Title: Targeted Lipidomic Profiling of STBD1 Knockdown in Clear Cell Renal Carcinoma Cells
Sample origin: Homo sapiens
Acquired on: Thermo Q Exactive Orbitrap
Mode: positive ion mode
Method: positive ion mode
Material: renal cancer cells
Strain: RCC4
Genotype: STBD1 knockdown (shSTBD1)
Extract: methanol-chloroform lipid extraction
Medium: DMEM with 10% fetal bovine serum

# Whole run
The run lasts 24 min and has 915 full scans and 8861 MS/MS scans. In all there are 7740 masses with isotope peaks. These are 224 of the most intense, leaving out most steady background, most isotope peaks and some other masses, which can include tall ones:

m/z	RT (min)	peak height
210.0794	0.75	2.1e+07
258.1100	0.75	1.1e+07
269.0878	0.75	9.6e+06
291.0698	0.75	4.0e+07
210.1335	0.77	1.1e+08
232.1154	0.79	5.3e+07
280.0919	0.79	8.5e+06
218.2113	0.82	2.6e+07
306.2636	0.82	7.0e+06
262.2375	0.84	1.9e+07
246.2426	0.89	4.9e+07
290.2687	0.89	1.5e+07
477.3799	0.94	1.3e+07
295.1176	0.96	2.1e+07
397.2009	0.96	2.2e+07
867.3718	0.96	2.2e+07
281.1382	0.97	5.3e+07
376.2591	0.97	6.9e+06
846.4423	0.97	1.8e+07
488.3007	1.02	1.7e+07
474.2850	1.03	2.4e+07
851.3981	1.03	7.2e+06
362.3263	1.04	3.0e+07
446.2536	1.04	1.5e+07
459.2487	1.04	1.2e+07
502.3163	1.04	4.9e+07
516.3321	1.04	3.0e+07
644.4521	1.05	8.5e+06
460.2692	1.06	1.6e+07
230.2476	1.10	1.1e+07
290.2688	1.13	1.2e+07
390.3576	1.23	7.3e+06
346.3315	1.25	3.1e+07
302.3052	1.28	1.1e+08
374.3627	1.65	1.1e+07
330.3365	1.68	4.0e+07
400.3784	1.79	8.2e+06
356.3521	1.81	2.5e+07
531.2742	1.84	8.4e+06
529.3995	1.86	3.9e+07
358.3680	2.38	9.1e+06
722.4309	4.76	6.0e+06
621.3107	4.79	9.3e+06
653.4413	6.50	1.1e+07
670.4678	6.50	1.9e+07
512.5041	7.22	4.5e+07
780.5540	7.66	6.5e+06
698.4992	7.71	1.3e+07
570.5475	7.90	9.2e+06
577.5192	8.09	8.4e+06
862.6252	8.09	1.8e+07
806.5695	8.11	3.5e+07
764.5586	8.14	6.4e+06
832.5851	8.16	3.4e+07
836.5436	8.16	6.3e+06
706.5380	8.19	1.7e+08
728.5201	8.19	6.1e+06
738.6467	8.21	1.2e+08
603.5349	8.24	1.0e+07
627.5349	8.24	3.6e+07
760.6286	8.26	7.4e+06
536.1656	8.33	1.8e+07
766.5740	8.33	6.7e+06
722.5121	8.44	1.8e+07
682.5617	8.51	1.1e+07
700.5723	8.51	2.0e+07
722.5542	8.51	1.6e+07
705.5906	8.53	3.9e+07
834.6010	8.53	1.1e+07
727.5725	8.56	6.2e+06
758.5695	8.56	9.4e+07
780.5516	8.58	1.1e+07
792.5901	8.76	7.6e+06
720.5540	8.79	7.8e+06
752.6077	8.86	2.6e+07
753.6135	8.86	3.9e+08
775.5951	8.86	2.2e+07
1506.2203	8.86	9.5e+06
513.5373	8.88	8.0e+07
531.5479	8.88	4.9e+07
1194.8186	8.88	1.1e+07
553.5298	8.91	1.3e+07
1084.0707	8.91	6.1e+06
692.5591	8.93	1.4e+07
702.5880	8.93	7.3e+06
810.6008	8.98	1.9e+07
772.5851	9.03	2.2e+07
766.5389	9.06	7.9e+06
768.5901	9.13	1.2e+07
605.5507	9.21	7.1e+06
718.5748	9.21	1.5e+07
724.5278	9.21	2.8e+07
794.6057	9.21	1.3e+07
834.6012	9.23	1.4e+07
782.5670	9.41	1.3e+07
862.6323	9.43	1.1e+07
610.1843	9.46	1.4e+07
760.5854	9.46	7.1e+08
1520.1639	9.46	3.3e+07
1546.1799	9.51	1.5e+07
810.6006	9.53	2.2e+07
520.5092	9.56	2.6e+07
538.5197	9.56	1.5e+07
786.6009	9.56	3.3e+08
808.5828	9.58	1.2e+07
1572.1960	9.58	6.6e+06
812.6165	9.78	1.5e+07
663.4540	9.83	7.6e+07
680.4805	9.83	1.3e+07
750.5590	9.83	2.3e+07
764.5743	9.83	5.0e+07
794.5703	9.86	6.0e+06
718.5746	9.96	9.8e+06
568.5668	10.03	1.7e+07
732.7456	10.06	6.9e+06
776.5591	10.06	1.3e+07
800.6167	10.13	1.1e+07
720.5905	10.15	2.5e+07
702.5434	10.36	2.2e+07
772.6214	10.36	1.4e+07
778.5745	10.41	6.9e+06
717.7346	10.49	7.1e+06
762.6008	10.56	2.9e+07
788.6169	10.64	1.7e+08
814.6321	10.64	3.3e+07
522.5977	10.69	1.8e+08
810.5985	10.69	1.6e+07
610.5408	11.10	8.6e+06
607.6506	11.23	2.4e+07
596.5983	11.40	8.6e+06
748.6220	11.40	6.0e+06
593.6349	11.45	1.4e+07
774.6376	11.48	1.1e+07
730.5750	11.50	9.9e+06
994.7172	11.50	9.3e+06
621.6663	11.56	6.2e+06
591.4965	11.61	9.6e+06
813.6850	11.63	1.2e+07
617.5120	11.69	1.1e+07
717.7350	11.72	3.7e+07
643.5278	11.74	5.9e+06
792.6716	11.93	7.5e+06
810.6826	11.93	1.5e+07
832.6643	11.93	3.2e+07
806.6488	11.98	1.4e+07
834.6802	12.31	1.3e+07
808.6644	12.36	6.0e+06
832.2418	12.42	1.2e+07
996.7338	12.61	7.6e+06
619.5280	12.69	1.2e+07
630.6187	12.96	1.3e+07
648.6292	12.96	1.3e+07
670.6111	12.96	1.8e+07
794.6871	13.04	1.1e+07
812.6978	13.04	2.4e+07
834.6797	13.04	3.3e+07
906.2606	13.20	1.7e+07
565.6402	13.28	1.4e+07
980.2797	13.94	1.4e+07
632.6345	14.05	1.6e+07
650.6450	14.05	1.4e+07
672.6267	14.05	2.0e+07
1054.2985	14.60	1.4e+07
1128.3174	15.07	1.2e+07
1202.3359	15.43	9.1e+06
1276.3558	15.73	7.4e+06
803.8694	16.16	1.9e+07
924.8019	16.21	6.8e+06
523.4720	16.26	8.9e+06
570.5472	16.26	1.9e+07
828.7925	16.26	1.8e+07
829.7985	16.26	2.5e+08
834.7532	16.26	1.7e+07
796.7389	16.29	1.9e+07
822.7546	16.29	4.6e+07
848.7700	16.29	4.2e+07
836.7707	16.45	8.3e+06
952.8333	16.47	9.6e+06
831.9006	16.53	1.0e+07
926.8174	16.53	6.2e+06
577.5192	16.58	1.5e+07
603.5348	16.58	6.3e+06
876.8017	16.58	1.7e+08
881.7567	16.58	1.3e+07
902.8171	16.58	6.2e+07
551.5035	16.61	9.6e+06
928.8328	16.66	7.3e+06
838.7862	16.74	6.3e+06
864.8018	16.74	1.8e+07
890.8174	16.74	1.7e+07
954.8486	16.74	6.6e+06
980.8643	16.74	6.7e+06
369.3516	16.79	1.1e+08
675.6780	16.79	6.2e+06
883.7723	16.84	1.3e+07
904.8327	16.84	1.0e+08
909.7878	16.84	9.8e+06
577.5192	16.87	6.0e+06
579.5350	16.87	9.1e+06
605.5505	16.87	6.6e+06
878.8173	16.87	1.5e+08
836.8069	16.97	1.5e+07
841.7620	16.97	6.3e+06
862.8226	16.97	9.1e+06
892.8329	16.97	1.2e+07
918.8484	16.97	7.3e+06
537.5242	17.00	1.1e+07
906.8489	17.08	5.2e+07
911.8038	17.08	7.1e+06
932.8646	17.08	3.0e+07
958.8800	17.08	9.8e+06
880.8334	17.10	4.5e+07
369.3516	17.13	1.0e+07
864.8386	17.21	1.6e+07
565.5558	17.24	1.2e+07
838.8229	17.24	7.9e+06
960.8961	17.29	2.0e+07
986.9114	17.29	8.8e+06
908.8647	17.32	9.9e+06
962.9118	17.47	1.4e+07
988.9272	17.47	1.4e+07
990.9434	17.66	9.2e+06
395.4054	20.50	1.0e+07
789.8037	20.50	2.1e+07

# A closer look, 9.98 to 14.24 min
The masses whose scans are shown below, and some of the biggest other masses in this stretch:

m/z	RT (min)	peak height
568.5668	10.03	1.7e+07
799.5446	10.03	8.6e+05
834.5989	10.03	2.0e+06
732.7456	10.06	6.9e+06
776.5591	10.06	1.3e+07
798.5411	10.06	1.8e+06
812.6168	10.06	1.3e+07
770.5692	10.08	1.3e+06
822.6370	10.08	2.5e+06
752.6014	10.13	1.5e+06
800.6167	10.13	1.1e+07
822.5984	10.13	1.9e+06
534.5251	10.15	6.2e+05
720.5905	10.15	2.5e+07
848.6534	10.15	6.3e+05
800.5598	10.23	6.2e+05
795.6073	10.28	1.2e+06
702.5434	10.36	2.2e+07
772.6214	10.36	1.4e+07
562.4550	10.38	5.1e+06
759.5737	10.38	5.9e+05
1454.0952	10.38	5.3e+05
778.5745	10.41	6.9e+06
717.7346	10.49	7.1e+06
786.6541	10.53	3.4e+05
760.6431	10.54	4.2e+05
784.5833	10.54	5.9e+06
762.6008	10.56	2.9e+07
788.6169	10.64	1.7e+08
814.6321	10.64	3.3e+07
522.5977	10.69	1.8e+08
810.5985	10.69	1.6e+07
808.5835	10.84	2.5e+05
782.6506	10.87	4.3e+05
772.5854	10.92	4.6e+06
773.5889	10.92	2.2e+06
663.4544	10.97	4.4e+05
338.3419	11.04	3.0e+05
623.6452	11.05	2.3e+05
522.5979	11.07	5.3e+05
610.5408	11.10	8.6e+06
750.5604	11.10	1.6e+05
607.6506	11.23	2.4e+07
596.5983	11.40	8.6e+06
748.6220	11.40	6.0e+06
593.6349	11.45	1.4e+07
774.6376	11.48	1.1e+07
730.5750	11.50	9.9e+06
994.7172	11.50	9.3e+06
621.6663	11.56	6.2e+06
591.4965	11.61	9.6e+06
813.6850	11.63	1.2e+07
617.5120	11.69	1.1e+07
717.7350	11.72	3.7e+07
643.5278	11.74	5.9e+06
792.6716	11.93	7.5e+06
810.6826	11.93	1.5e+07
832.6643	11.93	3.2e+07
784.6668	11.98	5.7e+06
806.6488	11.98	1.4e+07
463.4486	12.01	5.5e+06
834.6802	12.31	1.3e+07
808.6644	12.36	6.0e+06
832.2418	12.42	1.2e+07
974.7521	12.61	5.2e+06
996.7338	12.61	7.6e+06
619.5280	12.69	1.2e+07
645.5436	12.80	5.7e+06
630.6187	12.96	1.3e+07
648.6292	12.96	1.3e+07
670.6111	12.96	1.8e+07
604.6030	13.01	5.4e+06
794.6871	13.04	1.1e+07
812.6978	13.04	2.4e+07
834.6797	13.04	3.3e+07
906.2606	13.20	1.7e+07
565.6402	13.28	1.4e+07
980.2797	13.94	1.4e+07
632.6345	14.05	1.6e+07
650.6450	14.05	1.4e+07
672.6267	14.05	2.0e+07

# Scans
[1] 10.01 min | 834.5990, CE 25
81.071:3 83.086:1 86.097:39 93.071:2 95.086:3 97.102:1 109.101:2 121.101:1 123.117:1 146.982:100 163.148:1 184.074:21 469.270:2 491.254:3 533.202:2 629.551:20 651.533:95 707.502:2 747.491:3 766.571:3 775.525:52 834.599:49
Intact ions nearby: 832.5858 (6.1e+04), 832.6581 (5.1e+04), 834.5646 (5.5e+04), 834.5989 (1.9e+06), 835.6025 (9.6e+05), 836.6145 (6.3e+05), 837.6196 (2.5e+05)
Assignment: C46H86NNaO8P+; most likely C46H86NO8P as [M+Na]+. No structure assigned. Likely class: Glycerophospholipids.
Annotated peaks: 86.097 = C5H12N+; 146.982 = C2H5NaO4P+; 629.551 = C39H74NaO4+; 834.599 = C46H86NNaO8P+ (precursor)

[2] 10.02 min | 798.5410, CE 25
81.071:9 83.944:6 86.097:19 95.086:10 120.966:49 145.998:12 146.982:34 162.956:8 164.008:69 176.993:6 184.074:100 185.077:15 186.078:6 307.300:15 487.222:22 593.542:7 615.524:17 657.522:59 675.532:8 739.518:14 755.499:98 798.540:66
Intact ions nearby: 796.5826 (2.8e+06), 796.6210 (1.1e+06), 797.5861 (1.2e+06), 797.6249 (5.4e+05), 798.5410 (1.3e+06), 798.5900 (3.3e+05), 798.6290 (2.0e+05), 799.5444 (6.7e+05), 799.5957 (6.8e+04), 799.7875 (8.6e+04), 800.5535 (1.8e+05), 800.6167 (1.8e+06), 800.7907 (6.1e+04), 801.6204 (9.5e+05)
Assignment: By mass alone: 95.086 C7H11+, 86.097 C5H12N+, 81.071 C6H9+.

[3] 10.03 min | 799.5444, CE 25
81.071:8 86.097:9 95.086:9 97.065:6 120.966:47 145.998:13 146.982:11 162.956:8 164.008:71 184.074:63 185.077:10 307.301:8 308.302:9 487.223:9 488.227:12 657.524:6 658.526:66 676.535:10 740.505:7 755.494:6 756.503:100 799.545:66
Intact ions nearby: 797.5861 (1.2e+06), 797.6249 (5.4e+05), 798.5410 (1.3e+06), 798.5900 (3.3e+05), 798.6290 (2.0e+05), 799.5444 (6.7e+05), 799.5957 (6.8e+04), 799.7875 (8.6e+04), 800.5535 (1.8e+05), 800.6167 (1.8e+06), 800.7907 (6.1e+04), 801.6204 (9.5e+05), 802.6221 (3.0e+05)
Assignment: Ion formula C45H78NNaO7P+; adduct and structure open. Likely class: Glycerophospholipids. What was isolated is the M+1 isotope of that ion.

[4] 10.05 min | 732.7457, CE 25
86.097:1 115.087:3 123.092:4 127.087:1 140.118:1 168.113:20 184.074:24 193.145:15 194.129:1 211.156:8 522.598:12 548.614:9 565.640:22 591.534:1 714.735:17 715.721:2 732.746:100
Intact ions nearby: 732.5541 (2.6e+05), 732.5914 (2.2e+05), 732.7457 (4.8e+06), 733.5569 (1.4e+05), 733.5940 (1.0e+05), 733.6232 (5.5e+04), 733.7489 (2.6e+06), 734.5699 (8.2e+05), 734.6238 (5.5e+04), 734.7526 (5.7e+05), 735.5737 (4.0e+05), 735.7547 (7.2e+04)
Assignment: By mass alone: 127.087 C6H11N2O+, 123.092 C7H11N2+, 115.087 C5H11N2O+.

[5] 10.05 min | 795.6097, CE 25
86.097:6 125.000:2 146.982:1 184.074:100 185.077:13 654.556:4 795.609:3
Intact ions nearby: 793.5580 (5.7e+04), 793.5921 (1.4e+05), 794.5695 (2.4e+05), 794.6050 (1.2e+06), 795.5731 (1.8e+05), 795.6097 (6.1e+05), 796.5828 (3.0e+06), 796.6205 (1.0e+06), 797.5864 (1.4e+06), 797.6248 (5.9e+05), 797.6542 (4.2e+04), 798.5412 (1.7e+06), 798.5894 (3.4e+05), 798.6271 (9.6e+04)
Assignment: Likely the lipid PC O-38:5 (C46H84NO7P, [M+H]+). What was isolated is the M+1 isotope of that ion.

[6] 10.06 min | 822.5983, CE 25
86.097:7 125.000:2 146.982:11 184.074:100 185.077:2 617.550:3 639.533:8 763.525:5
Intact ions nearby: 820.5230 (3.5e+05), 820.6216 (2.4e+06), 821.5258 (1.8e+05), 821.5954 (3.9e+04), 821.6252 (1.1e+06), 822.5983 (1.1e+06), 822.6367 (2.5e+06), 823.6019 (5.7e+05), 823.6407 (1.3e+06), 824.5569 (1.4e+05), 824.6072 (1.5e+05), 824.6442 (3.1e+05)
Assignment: Ion formula C45H86NNaO8P+; adduct and structure open. Likely class: Glycerophospholipids. This ion alone may not settle the call.
Annotated peaks: 86.097 = C5H12N+; 146.982 = C2H5NaO4P+

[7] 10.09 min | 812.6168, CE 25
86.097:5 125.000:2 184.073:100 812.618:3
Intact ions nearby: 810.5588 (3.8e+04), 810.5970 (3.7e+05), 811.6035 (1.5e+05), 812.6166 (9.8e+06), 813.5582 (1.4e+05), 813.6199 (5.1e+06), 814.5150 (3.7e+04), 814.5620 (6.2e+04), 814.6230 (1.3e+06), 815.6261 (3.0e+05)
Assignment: Appears at about the same time as scan 1, and the two masses fit one molecule, C46H86NO8P, as [M+Na]+ there and [M+H]+ here. Lipid PC 38:3 (C46H86NO8P, [M+H]+); chains and positions are not fixed.
Annotated peaks: 86.097 = C5H12N+; 184.073 = C5H15NO4P+; 812.618 = C46H87NO8P+ (precursor)

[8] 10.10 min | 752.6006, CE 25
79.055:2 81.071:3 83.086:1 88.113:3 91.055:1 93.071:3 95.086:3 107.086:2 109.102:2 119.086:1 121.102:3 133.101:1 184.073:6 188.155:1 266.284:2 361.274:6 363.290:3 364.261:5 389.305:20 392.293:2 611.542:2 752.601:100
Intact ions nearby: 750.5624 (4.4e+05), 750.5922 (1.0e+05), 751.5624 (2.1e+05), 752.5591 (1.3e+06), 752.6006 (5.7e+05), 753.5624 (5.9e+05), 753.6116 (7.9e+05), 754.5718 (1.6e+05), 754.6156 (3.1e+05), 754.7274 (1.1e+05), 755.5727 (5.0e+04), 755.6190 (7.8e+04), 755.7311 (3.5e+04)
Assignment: A weak lead: HexCer 36:0;O2, C42H83NO8, [M+Na]+. This ion alone may not settle the call. The spectrum may be mixed.
Annotated peaks: 79.055 = C6H7+; 81.071 = C6H9+; 83.086 = C6H11+; 88.113 = C5H14N+; 91.055 = C7H7+; 93.071 = C7H9+; 95.086 = C7H11+; 107.086 = C8H11+; 109.102 = C8H13+; 119.086 = C9H11+; 121.102 = C9H13+; 133.101 = C10H13+; 361.274 = C21H38NaO3+; 363.290 = C21H40NaO3+; 389.305 = C23H42NaO3+; 752.601 = C42H83NNaO8+ (precursor)

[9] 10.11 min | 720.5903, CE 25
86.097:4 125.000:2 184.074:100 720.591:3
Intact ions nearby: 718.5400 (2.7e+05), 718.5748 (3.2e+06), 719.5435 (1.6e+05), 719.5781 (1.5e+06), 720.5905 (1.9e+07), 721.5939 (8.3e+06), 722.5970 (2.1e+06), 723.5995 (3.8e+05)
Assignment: Ion formula C40H83NO7P+; adduct and structure open. Likely class: Glycerophospholipids.
Annotated peaks: 86.097 = C5H12N+; 184.074 = C5H15NO4P+; 720.591 = C40H83NO7P+ (precursor)

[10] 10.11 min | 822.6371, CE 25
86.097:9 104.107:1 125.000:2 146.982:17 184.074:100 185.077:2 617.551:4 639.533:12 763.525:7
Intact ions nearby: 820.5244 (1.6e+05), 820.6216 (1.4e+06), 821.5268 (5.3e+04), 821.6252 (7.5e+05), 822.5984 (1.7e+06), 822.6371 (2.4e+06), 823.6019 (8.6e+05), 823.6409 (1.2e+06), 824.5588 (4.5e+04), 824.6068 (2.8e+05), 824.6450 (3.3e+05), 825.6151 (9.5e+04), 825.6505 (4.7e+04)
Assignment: C48H89NO7P+; most likely C48H88NO7P as [M+H]+. No structure assigned. Likely class: Glycerophospholipids.
Annotated peaks: 86.097 = C5H12N+; 184.074 = C5H15NO4P+

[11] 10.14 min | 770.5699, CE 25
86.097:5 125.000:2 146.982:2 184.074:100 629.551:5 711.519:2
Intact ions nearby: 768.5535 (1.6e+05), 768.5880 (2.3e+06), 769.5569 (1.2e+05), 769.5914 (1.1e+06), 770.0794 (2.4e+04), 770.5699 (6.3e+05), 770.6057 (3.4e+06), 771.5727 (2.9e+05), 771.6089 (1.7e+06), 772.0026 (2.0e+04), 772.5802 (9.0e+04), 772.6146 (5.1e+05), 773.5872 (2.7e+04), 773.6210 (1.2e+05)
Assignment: Ion formula C43H81NO8P+; adduct and structure open. Likely class: Glycerophospholipids.
Annotated peaks: 86.097 = C5H12N+; 184.074 = C5H15NO4P+

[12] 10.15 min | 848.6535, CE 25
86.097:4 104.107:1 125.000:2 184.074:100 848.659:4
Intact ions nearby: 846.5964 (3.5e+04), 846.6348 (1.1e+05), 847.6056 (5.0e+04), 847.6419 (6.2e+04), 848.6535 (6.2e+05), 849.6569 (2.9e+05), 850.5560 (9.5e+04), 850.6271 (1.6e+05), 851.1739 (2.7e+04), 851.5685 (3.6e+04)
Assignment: C50H91NO7P+; most likely C50H90NO7P as [M+H]+. No structure assigned. Likely class: Glycerophospholipids.
Annotated peaks: 86.097 = C5H12N+; 184.074 = C5H15NO4P+; 848.659 = C50H91NO7P+ (precursor)

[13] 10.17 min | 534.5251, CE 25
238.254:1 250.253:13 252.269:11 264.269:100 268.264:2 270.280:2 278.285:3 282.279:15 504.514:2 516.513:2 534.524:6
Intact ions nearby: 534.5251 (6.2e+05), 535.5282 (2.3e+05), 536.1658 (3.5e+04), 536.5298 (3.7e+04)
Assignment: The fragments point to ceramide: Cer 18:1;O2/17:0, C35H69NO3, [M+H-H2O]+. Double-bond positions are not determined.
Annotated peaks: 252.269 = C17H34N+; 534.524 = C35H68NO2+ (precursor)

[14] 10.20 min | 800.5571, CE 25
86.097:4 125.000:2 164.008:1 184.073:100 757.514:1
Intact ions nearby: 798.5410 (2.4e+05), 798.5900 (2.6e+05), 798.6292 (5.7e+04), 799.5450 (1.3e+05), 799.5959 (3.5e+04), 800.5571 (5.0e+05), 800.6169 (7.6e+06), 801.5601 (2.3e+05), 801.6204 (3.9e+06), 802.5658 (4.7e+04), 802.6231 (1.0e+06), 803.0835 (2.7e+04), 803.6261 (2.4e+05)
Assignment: Ion formula C45H80NNaO7P+; adduct and structure open. Likely class: Glycerophospholipids. This ion alone may not settle the call.
Annotated peaks: 86.097 = C5H12N+

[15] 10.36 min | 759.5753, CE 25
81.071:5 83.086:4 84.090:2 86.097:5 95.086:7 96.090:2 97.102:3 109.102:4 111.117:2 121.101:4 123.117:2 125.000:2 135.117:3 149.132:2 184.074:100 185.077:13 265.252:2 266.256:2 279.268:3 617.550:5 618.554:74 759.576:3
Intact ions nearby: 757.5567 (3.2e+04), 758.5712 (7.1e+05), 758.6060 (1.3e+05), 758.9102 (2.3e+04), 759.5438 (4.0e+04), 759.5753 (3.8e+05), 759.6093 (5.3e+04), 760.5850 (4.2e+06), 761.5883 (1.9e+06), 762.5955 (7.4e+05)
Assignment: By mass alone: 95.086 C7H11+, 81.071 C6H9+.

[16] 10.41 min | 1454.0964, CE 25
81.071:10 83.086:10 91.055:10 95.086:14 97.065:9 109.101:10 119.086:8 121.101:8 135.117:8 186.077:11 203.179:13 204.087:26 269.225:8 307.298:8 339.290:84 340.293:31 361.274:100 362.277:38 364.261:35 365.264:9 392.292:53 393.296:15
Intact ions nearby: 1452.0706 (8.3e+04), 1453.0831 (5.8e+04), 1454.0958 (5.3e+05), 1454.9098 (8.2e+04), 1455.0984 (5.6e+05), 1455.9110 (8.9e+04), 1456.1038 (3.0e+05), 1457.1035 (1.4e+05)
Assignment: By mass alone: 119.086 C9H11+, 109.101 C8H13+, 97.065 C6H9O+, 95.086 C7H11+, 91.055 C7H7+, 83.086 C6H11+, 81.071 C6H9+.

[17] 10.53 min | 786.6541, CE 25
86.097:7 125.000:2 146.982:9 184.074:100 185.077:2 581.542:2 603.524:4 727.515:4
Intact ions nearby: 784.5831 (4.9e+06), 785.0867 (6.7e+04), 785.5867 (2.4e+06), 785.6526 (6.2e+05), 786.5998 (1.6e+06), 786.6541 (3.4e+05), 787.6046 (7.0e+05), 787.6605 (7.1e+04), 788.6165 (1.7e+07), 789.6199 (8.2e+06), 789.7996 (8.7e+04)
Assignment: Likely the lipid SM 40:2;O2 (C45H89N2O6P, [M+H]+). What was isolated is the M+1 isotope of that ion. The spectrum may be mixed.

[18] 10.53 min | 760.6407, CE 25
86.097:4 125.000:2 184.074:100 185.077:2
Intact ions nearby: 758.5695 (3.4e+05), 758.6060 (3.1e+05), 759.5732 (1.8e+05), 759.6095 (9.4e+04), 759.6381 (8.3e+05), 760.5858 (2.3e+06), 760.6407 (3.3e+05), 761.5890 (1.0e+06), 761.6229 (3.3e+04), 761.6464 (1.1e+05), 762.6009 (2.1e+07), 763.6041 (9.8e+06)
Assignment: Lipid SM 38:1;O2 (C43H87N2O6P, [M+H]+); chains and positions are not fixed. What was isolated is the M+1 isotope of that ion. The spectrum may be mixed.

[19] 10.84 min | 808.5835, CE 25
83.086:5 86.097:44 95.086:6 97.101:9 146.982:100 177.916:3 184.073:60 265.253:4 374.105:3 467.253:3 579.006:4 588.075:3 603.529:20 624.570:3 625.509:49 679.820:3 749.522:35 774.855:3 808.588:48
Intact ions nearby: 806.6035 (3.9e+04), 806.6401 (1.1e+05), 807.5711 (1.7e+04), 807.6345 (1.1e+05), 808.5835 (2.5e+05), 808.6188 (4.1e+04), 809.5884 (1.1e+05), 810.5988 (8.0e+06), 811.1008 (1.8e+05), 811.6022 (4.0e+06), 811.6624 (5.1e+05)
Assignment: C44H84NNaO8P+; most likely C44H84NO8P as [M+Na]+. No structure assigned. Likely class: Glycerophospholipids.
Annotated peaks: 83.086 = C6H11+; 86.097 = C5H12N+; 95.086 = C7H11+; 97.101 = C7H13+; 146.982 = C2H5NaO4P+; 808.588 = C44H84NNaO8P+ (precursor)

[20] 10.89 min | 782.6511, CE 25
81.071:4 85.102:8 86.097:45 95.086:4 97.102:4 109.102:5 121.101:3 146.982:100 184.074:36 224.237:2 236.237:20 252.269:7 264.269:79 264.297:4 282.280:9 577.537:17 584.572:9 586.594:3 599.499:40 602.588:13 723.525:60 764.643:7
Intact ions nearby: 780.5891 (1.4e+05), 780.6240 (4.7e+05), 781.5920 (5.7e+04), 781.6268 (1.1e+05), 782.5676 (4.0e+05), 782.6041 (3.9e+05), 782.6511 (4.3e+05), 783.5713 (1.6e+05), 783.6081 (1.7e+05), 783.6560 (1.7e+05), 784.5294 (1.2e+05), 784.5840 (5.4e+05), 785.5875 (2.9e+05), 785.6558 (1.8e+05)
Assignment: By mass alone: 86.097 C5H12N+, 85.102 C6H13+. The spectrum may be mixed.

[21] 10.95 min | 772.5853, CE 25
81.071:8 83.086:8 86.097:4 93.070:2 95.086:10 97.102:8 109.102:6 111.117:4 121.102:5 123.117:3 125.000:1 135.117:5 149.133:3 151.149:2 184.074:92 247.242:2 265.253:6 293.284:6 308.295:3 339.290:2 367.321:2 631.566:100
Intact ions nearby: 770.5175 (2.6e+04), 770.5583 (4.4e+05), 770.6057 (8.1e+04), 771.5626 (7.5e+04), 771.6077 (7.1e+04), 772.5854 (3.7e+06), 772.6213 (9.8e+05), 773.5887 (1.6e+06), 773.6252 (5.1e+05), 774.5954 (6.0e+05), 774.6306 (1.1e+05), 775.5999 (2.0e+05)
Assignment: Ion formula C43H83NO8P+; adduct and structure open. Likely class: Glycerophospholipids.
Annotated peaks: 81.071 = C6H9+; 83.086 = C6H11+; 95.086 = C7H11+; 97.102 = C7H13+; 109.102 = C8H13+; 111.117 = C8H15+; 121.102 = C9H13+; 135.117 = C10H15+; 184.074 = C5H15NO4P+

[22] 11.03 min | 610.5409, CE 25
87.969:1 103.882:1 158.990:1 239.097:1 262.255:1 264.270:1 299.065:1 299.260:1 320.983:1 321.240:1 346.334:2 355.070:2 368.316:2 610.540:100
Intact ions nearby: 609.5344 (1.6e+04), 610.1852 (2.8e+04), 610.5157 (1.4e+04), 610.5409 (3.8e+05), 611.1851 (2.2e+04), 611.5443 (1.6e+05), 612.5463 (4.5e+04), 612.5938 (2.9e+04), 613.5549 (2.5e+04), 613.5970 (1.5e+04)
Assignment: Likely siloxane background ion. This scan alone may not settle the call.

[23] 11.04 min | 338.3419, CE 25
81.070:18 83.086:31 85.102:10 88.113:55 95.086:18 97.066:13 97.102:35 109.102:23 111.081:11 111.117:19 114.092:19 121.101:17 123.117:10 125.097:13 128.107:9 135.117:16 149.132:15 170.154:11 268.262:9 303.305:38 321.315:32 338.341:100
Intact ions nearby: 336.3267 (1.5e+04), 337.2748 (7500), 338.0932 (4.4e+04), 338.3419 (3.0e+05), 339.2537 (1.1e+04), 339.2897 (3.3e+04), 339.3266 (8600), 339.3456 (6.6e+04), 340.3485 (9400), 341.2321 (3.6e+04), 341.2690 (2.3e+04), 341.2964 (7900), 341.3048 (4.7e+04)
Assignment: By mass alone: 135.117 C10H15+, 125.097 C8H13O+, 114.092 C6H12NO+, 111.117 C8H15+, 111.081 C7H11O+, 109.102 C8H13+, 97.102 C7H13+, 97.066 C6H9O+, 95.086 C7H11+, 88.113 C5H14N+, 83.086 C6H11+, 81.070 C6H9+.

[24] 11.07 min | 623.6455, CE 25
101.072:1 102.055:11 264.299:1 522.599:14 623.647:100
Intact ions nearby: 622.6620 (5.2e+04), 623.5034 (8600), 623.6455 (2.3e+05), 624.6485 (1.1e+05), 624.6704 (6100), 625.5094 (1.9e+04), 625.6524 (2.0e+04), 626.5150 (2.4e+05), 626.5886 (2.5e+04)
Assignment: Ion formula probably C40H83N2O2+.
Annotated peaks: 101.072 = C4H9N2O+; 102.055 = C4H8NO2+; 522.599 = C36H76N+; 623.647 = C40H83N2O2+ (precursor)

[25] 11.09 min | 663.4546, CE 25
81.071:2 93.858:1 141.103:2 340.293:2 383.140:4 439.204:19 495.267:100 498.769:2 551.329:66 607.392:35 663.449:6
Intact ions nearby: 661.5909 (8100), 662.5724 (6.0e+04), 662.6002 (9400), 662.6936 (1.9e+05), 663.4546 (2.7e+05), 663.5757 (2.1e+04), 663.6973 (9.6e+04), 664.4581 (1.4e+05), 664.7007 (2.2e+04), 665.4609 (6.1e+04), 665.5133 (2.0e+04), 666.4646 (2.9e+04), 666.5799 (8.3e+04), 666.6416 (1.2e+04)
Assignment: Likely Tris(2,4-di-tert-butylphenyl)phosphate, CC(C)(C)c1ccc(OP(=O)(Oc2ccc(C(C)(C)C)cc2C(C)(C)C)Oc2ccc(C(C)(C)C)cc2C(C)(C)C)c(C(C)(C)C)c1 (C42H63O4P, [M+H]+).

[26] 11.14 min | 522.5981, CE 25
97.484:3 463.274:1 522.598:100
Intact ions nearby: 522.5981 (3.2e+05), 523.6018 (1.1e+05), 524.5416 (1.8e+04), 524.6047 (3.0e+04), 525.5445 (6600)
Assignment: Ion formula probably C36H76N+. This scan alone may not settle the call.

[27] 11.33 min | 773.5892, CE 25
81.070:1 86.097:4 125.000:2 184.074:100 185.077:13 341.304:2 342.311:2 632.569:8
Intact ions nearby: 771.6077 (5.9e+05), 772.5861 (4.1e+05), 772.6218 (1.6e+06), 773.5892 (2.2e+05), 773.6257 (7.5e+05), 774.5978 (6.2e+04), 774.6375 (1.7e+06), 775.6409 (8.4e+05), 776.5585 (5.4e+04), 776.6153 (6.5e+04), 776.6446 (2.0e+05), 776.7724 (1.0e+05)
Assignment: Ion formula C43H83NO8P+; adduct and structure open. Likely class: Glycerophospholipids. What was isolated is the M+1 isotope of that ion. The spectrum may be mixed.

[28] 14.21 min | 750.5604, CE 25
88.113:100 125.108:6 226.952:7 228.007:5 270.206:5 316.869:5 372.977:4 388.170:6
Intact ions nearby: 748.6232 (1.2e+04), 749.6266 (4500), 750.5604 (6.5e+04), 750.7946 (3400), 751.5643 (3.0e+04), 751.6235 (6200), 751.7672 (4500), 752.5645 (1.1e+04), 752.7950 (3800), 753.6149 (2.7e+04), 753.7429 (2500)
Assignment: By mass alone: 125.108 C7H13N2+, 88.113 C5H14N+.

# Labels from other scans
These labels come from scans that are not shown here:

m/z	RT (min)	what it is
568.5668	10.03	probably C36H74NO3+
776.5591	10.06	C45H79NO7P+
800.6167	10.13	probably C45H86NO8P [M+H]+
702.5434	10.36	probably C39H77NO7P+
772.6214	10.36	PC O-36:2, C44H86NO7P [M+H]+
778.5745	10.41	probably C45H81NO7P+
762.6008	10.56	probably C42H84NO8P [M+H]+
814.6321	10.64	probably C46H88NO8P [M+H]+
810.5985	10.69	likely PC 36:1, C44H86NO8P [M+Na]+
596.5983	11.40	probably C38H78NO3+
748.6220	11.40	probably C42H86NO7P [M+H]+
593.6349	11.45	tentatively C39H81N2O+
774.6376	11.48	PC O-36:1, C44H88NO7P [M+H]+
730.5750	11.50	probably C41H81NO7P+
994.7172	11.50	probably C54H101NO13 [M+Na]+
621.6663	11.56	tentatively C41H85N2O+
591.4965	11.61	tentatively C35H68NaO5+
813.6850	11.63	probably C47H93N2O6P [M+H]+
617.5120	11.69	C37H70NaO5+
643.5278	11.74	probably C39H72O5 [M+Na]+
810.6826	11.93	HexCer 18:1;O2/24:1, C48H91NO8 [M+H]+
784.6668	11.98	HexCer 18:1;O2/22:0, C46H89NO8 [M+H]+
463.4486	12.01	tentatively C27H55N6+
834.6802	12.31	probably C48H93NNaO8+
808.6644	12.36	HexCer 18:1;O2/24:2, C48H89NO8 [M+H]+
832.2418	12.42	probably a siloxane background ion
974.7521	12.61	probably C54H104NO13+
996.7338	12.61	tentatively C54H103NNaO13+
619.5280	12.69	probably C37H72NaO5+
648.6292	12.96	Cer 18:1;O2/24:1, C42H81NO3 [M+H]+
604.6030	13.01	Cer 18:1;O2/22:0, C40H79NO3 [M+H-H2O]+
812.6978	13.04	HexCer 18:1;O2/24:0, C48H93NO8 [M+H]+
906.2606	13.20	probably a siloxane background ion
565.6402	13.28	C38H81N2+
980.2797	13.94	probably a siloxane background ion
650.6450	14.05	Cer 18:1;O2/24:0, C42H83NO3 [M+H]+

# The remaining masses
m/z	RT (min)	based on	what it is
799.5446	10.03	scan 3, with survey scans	probably an isotope peak of 798.5411
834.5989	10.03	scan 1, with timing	probably [M+Na]+ of the molecule that gives 812.6168 (PC 38:3)
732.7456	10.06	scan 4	unknown
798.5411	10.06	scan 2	unknown
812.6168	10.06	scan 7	PC 38:3, C46H86NO8P [M+H]+
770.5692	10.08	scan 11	C43H81NO8P+
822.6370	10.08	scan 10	probably C48H88NO7P [M+H]+
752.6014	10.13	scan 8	tentatively HexCer 36:0;O2, C42H83NO8 [M+Na]+ (the spectrum may be mixed)
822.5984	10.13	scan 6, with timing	probably [M+Na]+ of the molecule that gives 800.6167 (C45H86NO8P)
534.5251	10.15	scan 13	Cer 18:1;O2/17:0, C35H69NO3 [M+H-H2O]+
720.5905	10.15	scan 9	C40H83NO7P+
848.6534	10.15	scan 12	probably C50H90NO7P [M+H]+
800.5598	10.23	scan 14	probably C45H80NNaO7P+
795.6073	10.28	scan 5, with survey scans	probably an isotope peak of 794.6035
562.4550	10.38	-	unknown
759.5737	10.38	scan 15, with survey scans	probably an isotope peak of 758.5699
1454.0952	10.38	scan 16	unknown
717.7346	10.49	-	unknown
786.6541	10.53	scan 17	perhaps an isotope peak of C45H90N2O6P+
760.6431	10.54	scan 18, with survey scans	probably an isotope peak of 759.6381
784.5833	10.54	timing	probably [M+Na]+ of the molecule that gives 762.6008 (C42H84NO8P)
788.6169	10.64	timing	probably [M+H]+ of the molecule that gives 810.5985 (likely PC 36:1)
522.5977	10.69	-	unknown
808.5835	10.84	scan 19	probably C44H84NO8P [M+Na]+
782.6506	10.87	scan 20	unknown
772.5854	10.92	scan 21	C43H83NO8P+
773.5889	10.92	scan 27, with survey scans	probably an isotope peak of 772.5854
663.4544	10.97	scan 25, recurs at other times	likely Tris(2,4-di-tert-butylphenyl)phosphate, C42H63O4P [M+H]+, usually a lab contaminant (perhaps background, or a peak's tail)
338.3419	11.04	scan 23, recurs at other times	unknown (perhaps background, or a peak's tail)
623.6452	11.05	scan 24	tentatively C40H83N2O2+
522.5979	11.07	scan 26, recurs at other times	tentatively C36H76N+ (perhaps background, or a peak's tail)
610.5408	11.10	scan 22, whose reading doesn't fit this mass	unknown
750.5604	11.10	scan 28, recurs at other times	unknown (perhaps background, or a peak's tail)
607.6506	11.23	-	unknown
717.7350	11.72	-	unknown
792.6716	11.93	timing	probably [M+H-H2O]+ of the molecule that gives 810.6826 (HexCer 18:1;O2/24:1)
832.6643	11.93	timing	probably [M+Na]+ of the molecule that gives 810.6826 (HexCer 18:1;O2/24:1)
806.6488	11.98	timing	probably [M+Na]+ of the molecule that gives 784.6668 (HexCer 18:1;O2/22:0)
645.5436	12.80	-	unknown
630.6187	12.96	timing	probably [M+H-H2O]+ of the molecule that gives 648.6292 (Cer 18:1;O2/24:1)
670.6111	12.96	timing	probably [M+Na]+ of the molecule that gives 648.6292 (Cer 18:1;O2/24:1)
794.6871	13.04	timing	probably [M+H-H2O]+ of the molecule that gives 812.6978 (HexCer 18:1;O2/24:0)
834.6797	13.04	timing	probably [M+Na]+ of the molecule that gives 812.6978 (HexCer 18:1;O2/24:0)
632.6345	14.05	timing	probably [M+H-H2O]+ of the molecule that gives 650.6450 (Cer 18:1;O2/24:0)
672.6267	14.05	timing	probably [M+Na]+ of the molecule that gives 650.6450 (Cer 18:1;O2/24:0)

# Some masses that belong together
- At 10.06 min, 2 masses probably come from one molecule, PC 38:3 (C46H86NO8P): 812.6168 [M+H]+ and 834.5989 [M+Na]+.
- At 10.13 min, 2 masses probably come from one molecule, C45H86NO8P: 800.6167 [M+H]+ and 822.5984 [M+Na]+.
- At 10.56 min, 2 masses probably come from one molecule, C42H84NO8P: 762.6008 [M+H]+ and 784.5833 [M+Na]+.
- At 10.69 min, 2 masses probably come from one molecule, likely PC 36:1 (C44H86NO8P): 810.5985 [M+Na]+ and 788.6169 [M+H]+.
- At 11.93 min, 3 masses probably come from one molecule, HexCer 18:1;O2/24:1 (C48H91NO8): 810.6826 [M+H]+, 832.6643 [M+Na]+ and 792.6716 [M+H-H2O]+.
- At 11.98 min, 2 masses probably come from one molecule, HexCer 18:1;O2/22:0 (C46H89NO8): 784.6668 [M+H]+ and 806.6488 [M+Na]+.
- At 12.96 min, 3 masses probably come from one molecule, Cer 18:1;O2/24:1 (C42H81NO3): 648.6292 [M+H]+, 670.6111 [M+Na]+ and 630.6187 [M+H-H2O]+.
- At 13.04 min, 3 masses probably come from one molecule, HexCer 18:1;O2/24:0 (C48H93NO8): 812.6978 [M+H]+, 834.6797 [M+Na]+ and 794.6871 [M+H-H2O]+.
- At 14.05 min, 3 masses probably come from one molecule, Cer 18:1;O2/24:0 (C42H83NO3): 650.6450 [M+H]+, 672.6267 [M+Na]+ and 632.6345 [M+H-H2O]+.